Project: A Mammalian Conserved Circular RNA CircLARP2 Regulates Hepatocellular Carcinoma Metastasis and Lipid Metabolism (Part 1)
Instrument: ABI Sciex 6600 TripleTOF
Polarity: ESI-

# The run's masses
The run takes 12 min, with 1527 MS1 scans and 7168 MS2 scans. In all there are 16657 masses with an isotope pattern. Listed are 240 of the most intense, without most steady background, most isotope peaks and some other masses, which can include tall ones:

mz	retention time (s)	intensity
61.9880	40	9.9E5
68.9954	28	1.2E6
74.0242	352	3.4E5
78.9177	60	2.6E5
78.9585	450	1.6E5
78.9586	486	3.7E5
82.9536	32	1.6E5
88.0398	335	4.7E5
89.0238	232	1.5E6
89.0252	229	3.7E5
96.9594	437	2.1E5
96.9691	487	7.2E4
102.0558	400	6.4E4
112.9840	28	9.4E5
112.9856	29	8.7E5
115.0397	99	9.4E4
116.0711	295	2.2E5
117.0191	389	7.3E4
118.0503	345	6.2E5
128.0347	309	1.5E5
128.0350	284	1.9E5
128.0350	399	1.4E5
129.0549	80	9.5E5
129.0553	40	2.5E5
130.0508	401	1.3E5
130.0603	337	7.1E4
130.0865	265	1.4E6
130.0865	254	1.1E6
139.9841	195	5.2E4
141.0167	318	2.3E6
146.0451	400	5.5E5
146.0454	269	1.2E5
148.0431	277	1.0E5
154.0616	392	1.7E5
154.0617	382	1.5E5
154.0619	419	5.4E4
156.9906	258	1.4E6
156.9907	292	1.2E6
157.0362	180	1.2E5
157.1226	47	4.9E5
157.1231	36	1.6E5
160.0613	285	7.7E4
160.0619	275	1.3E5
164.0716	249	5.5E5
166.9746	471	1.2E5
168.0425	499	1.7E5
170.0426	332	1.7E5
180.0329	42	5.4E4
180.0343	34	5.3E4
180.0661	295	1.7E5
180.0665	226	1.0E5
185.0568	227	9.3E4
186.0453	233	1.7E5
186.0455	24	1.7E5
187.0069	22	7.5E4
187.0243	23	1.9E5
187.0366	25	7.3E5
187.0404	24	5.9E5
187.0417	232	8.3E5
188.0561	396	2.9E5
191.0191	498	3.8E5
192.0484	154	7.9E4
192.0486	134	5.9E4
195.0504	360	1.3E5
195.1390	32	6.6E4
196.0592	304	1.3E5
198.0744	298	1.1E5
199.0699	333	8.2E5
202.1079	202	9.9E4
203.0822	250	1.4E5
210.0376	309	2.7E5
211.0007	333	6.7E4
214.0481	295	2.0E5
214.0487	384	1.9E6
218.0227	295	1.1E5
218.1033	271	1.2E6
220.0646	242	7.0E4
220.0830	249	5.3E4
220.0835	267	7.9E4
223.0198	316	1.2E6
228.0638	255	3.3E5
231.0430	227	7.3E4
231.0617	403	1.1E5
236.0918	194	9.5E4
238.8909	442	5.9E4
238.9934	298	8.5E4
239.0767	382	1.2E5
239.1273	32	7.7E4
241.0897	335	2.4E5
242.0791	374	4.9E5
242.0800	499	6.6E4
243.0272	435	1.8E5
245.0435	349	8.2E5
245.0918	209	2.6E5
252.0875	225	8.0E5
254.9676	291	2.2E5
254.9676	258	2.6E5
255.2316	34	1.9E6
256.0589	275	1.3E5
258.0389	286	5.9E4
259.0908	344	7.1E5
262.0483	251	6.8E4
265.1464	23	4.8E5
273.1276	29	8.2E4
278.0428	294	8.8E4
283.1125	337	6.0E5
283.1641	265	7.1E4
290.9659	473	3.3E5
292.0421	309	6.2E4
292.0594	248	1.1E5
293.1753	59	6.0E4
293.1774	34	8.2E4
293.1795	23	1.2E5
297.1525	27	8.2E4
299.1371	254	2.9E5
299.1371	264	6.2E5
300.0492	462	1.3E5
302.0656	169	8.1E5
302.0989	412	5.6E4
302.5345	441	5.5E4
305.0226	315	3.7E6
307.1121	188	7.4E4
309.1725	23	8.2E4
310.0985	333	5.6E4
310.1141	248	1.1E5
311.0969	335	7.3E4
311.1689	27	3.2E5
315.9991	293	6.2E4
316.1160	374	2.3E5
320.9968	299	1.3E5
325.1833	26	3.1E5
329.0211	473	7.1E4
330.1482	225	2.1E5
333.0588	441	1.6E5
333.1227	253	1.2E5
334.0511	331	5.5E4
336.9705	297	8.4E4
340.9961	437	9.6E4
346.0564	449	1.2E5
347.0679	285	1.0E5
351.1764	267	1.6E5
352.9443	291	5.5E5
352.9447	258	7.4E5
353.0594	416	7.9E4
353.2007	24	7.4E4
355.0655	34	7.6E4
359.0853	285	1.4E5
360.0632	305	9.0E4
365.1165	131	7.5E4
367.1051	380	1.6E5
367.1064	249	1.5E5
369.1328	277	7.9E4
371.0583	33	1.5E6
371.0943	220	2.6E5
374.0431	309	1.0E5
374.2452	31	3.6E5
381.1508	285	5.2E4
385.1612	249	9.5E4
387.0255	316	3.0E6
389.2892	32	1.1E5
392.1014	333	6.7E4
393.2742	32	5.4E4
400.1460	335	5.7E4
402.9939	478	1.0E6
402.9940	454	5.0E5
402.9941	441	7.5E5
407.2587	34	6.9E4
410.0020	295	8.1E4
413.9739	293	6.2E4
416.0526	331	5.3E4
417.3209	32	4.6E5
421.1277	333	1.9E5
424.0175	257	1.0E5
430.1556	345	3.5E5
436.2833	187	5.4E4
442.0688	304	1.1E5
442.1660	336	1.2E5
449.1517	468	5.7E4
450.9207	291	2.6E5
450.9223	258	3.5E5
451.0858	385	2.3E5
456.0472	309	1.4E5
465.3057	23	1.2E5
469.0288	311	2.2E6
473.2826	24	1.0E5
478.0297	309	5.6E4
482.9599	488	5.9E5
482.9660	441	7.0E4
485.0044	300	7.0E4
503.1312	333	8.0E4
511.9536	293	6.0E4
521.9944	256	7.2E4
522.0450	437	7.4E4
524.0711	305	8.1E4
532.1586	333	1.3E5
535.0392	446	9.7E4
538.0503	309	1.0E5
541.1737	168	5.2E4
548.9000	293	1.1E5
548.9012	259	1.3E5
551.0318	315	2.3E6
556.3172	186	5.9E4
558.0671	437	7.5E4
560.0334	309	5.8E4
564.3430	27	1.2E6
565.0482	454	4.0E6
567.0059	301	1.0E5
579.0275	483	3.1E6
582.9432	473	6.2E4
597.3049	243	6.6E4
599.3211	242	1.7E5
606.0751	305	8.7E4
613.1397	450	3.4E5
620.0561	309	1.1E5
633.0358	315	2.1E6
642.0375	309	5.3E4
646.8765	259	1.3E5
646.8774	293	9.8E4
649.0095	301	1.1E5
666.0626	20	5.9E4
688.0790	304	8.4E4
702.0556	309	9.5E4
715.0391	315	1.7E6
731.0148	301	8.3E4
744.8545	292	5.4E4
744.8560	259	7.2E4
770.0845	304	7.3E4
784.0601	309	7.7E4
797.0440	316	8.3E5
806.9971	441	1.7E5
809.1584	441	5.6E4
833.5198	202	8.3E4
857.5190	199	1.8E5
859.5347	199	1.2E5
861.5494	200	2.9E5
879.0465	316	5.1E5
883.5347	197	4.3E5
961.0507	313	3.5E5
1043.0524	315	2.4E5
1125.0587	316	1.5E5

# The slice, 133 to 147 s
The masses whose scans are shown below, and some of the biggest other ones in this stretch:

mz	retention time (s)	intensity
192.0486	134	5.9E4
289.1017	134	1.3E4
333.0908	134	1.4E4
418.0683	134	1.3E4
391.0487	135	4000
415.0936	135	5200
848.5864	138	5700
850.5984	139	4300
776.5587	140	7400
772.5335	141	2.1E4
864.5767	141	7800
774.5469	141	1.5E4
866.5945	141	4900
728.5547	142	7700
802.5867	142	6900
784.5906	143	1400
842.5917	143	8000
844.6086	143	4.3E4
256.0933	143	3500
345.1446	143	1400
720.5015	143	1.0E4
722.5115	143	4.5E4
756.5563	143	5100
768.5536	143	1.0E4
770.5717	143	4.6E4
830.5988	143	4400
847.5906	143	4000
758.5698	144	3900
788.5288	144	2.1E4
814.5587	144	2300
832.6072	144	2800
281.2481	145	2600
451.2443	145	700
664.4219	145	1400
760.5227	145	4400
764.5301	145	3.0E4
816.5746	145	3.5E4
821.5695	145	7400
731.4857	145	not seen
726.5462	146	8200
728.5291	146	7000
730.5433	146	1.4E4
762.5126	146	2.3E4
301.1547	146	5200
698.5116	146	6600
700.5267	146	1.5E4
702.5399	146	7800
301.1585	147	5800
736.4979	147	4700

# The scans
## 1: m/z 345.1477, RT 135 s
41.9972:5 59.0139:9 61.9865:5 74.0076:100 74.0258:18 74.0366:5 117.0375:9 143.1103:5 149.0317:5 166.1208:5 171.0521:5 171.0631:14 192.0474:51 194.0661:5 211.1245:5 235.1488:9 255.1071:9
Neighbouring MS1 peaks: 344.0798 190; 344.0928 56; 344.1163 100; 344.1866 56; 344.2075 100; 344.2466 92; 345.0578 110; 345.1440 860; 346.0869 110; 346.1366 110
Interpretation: Fragments with one fitting formula: 74.0258 C2H4NO2-, 59.0139 C2H3O2-. Possible markers: 74.0258 (glycinate). No confident formula. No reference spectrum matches.

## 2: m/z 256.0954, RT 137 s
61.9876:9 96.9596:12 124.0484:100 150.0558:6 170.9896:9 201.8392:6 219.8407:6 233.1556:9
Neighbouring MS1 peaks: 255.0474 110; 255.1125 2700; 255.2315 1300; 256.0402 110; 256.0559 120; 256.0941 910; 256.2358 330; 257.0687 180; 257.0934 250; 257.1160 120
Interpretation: Ion C10H14N3O5-, likely [M-H]- of C10H15N3O5; structure open. A better scan would help confirm this.
Peaks:
150.0558 C8H8NO2- (loss of C2H6N2O3)

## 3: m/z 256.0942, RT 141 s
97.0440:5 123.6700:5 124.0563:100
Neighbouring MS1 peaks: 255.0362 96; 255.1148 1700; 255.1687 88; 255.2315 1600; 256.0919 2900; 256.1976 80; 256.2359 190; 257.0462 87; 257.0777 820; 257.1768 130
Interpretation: Ion formula probably C10H14N3O5-. A better scan would help confirm this. Some main peaks are unassigned, so the spectrum may be mixed.

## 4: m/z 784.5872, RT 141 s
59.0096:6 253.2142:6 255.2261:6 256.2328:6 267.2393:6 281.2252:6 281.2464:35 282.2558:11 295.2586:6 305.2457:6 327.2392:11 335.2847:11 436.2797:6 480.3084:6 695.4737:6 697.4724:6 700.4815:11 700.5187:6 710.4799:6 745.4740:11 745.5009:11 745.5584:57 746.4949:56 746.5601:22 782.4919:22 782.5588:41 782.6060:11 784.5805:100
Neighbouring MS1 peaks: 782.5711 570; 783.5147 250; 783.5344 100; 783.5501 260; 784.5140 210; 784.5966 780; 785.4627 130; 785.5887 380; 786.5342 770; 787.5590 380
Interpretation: Likely the lipid PC 36:2 (C44H84NO8P, [M-H]-).

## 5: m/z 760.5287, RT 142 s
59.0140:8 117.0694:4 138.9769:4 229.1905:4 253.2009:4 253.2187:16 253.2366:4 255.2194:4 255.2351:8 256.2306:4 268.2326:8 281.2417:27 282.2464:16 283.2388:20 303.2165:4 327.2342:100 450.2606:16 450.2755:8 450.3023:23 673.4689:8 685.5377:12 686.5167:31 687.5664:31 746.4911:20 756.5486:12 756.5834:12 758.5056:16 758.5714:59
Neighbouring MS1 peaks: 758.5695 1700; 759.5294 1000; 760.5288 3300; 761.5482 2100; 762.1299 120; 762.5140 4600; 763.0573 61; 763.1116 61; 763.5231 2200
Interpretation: Ion formula probably C44H75NO7P-.

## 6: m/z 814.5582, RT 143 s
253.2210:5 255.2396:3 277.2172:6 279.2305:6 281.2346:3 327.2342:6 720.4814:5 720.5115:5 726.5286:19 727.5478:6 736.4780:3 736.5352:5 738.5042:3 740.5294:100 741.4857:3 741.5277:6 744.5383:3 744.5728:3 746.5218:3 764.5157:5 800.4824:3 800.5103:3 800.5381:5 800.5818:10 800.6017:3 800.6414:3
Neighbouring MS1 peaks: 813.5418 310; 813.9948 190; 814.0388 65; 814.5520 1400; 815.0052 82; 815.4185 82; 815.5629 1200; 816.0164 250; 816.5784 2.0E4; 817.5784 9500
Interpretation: Ion formula probably C44H81NO10P-.

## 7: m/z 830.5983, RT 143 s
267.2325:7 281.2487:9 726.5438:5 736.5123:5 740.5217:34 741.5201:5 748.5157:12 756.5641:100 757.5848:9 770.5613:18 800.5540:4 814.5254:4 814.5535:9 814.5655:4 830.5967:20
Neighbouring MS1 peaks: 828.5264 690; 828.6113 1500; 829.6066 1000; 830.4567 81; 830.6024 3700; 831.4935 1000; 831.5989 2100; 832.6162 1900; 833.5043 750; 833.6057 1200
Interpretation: Comes out with scan 4, and together they fit one molecule, C44H84NO8P, as [M-H]- there and [M+HCOO]- here. That would make the ion C45H85NO10P-.

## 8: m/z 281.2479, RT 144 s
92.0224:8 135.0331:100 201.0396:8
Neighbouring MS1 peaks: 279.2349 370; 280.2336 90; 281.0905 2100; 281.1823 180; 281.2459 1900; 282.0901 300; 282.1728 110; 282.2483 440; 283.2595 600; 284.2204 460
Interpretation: Elutes with scan 4, whose fragments include this mass, so it may be a piece broken off in the ion source. Without that clue: Ion formula C18H33O2-; adduct and structure open. A better scan would help confirm this. Some main peaks are unassigned, so the spectrum may be mixed. The spectrum may be mixed.

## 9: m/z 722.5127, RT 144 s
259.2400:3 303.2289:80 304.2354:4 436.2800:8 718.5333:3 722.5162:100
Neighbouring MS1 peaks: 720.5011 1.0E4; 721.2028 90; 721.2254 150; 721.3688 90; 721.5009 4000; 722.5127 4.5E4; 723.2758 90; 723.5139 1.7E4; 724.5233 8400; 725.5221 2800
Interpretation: Likely the lipid PE O-34:2 (C39H76NO7P, [M+Na-2H]-). Another ion of the same compound would help confirm this.
Peaks:
722.5162 C39H74NNaO7P- precursor
303.2289 C18H32NaO2-

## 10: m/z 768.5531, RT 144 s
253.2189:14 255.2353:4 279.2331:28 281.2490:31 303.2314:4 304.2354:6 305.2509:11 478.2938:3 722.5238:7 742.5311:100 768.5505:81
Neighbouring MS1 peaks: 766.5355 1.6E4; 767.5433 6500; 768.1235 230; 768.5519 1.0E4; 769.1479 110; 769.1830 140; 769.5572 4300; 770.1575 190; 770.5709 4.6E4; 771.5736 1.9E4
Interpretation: Ion formula C43H79NO8P-; adduct and structure open. A better scan would help confirm this.

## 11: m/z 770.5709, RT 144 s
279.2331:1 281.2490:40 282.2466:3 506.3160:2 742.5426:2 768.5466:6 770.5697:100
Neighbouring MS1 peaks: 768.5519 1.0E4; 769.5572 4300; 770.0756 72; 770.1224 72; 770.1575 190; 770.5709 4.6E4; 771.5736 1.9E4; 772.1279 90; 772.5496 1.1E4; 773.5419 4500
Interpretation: Ion C43H81NO8P-, likely [M-H]- of C43H82NO8P; structure open. Class: Glycerophospholipids.
Peaks:
770.5697 C43H81NO8P- precursor
742.5426 C41H77NO8P- (loss of C2H4)
281.2490 C18H33O2-

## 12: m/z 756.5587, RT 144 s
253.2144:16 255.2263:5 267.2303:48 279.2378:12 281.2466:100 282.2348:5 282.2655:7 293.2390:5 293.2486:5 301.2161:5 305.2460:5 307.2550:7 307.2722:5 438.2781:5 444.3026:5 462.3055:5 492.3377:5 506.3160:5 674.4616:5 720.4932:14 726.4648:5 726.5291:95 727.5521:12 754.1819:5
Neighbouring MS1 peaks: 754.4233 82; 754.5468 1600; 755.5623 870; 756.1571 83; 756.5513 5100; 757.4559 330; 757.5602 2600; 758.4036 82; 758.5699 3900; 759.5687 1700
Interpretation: Ion formula probably C42H79NO8P-.
Peaks:
438.2781 C24H41NO4P-
305.2460 C20H33O2-
301.2161 C20H29O2-
293.2486 C19H33O2-
281.2466 C18H33O2-
267.2303 C17H31O2-

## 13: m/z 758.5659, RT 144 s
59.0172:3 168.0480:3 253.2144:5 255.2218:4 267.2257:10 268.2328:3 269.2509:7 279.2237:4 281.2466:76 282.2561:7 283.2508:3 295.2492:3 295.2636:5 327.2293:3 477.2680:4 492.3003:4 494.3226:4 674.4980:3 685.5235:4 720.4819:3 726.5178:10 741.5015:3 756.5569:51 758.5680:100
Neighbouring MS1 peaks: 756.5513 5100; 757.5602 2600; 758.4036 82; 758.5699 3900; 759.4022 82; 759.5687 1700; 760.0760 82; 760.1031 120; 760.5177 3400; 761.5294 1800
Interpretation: Tentatively the lipid PC 34:1 (C42H82NO8P, [M-H]-). A better scan would help confirm this.
Peaks:
758.5680 C42H81NO8P- precursor
494.3226 C24H49NO7P-
295.2636 C19H35O2-
281.2466 C18H33O2-

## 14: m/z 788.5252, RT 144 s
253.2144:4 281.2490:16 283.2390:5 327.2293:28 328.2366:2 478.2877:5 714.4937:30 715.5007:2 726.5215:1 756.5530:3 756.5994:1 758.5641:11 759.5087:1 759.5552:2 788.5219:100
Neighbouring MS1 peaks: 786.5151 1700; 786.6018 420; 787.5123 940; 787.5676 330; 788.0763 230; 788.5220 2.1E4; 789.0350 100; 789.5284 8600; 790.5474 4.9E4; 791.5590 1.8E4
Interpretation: phosphatidylethanolamine; PE 18:1_22:6; C45H76NO8P; [M-H]-.
Peaks:
788.5219 C45H75NO8P- precursor
327.2293 C15H36O5P-
281.2490 C18H33O2-

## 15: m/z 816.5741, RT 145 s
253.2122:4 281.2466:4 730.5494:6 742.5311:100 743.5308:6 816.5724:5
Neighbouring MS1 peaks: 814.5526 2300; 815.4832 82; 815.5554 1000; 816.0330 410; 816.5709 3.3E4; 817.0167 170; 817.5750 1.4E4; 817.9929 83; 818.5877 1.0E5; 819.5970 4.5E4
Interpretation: Appears at about the same time as scan 11, and together they fit one molecule, C43H82NO8P, as [M-H]- there and [M+HCOO]- here. So this ion is probably C44H83NO10P-.

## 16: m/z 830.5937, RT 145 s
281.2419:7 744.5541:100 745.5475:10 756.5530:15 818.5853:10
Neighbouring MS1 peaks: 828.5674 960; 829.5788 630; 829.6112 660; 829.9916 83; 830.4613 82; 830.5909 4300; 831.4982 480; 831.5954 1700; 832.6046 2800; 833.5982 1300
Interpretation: Comes out with scan 4, and together they fit one molecule, C44H84NO8P, as [M-H]- there and [M+HCOO]- here. So this ion is probably C45H85NO10P-.
Peaks:
756.5530 C42H79NO8P- (loss of C3H6O2)
744.5541 C41H79NO8P- (loss of C4H6O2)

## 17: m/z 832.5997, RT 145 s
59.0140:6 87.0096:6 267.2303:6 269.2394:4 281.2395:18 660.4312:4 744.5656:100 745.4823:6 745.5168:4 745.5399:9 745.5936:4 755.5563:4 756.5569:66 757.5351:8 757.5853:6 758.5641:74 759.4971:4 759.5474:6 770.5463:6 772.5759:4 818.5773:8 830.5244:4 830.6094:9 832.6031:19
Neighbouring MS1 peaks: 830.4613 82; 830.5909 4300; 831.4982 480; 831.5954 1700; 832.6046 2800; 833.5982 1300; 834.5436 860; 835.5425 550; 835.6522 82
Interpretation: Ion formula probably C45H85NO10P-. The selected precursor is its M+2 isotope peak.

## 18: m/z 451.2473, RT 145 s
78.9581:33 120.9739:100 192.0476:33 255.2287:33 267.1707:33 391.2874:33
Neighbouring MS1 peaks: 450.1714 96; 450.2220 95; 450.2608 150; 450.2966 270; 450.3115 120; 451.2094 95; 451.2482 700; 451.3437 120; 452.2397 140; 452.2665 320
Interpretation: Ion formula probably C21H40O8P-. A better scan would help confirm this. Some main peaks are unassigned, so the spectrum may be mixed.

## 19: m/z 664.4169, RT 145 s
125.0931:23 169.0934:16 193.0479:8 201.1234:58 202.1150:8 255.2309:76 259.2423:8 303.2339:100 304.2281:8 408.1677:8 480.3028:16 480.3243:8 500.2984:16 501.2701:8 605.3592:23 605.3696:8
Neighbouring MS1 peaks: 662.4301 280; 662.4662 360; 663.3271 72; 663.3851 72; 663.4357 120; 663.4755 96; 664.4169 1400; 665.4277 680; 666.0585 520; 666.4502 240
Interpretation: Tentatively the lipid PC 25:1;O2 (C33H64NO10P, [M-H]-). A better scan would help confirm this.
Peaks:
500.2984 C22H47NO9P- (loss of C11H16O)
304.2281 C19H30NO2-
303.2339 C20H31O2-
259.2423 C19H31-
255.2309 C16H31O2-

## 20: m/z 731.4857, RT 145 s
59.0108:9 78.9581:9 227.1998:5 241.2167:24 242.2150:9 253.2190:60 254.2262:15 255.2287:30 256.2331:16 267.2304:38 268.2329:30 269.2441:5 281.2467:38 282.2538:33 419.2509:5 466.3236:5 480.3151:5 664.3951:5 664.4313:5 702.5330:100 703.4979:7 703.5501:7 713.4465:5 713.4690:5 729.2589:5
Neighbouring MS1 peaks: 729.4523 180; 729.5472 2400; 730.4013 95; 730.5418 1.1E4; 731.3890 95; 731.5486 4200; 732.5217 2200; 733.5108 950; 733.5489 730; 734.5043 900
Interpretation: Ion formula probably C39H72O10P-. Class: Glycerophospholipids.
Peaks:
713.4690 C39H70O9P- (loss of H2O)
281.2467 C18H33O2-
267.2304 C17H31O2-
253.2190 C16H29O2-
241.2167 C15H29O2-
227.1998 C14H27O2-
78.9581 O3P-

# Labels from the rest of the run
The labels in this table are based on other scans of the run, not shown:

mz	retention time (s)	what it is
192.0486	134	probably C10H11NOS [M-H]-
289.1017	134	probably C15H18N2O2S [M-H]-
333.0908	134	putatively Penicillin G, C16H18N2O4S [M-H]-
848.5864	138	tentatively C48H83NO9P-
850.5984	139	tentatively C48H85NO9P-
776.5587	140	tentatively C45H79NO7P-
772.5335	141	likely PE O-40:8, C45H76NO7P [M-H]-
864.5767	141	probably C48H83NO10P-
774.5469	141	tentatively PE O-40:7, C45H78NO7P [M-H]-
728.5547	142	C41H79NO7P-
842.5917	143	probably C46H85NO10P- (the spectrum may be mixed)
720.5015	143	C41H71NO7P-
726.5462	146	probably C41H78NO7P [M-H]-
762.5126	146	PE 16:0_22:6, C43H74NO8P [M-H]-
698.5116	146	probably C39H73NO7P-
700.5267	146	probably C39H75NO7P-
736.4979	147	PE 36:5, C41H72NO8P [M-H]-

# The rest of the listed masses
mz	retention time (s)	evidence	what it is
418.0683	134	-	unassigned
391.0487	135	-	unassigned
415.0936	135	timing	probably [M-H+CH3COONa]- of the molecule that gives 333.0908 (putatively Penicillin G)
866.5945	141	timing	probably [M-H+CH3COONa]- of the molecule that gives 784.5906 (likely PC 36:2)
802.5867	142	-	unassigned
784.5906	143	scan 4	likely PC 36:2, C44H84NO8P [M-H]-
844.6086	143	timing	probably [M+CH3COO]- of the molecule that gives 784.5906 (likely PC 36:2)
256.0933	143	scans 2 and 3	probably C10H15N3O5 [M-H]-
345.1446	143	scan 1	unassigned
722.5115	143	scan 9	likely PE O-34:2, C39H76NO7P [M+Na-2H]-
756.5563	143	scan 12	tentatively C42H79NO8P-
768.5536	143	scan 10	probably C43H79NO8P-
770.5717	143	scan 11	probably C43H82NO8P [M-H]-
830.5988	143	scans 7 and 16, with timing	probably [M+HCOO]- of the molecule that gives 784.5906 (likely PC 36:2)
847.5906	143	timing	probably [M+NO3]- of the molecule that gives 784.5906 (likely PC 36:2)
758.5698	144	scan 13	tentatively PC 34:1, C42H82NO8P [M-H]-
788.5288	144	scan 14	PE 18:1_22:6, C45H76NO8P [M-H]-
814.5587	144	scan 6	tentatively C44H81NO10P-
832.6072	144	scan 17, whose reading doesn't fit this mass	unassigned
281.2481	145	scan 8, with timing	C18H33O2-, probably an in-source fragment of the molecule that gives 788.5288 (PE 18:1_22:6)
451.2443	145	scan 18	tentatively C21H40O8P- (the spectrum may be mixed)
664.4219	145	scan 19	tentatively PC 25:1;O2, C33H64NO10P [M-H]-
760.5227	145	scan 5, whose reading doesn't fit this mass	unassigned
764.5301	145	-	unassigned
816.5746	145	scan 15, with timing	probably [M+HCOO]- of the molecule that gives 770.5717 (C43H82NO8P)
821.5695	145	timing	probably [M+NO3]- of the molecule that gives 758.5698 (tentatively PC 34:1)
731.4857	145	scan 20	tentatively C39H72O10P- (not in the survey scan, so doubtful)
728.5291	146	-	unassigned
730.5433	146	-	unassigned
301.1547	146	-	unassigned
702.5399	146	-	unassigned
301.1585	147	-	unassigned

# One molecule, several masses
- At 134 s, 2 masses probably come from one molecule, putatively Penicillin G (C16H18N2O4S): 333.0908 [M-H]- and 415.0936 [M-H+CH3COONa]-.
- At 143 s, 5 masses probably come from one molecule, likely PC 36:2 (C44H84NO8P): 784.5906 [M-H]-, 830.5988 [M+HCOO]-, 844.6086 [M+CH3COO]-, 847.5906 [M+NO3]- and 866.5945 [M-H+CH3COONa]-.
- At 143 s, 2 masses probably come from one molecule, C43H82NO8P: 770.5717 [M-H]- and 816.5746 [M+HCOO]-.
- At 144 s, 2 masses probably come from one molecule, PE 18:1_22:6 (C45H76NO8P): 788.5288 [M-H]- and 281.2481 fragment.
- At 144 s, 2 masses probably come from one molecule, tentatively PC 34:1 (C42H82NO8P): 758.5698 [M-H]- and 821.5695 [M+NO3]-.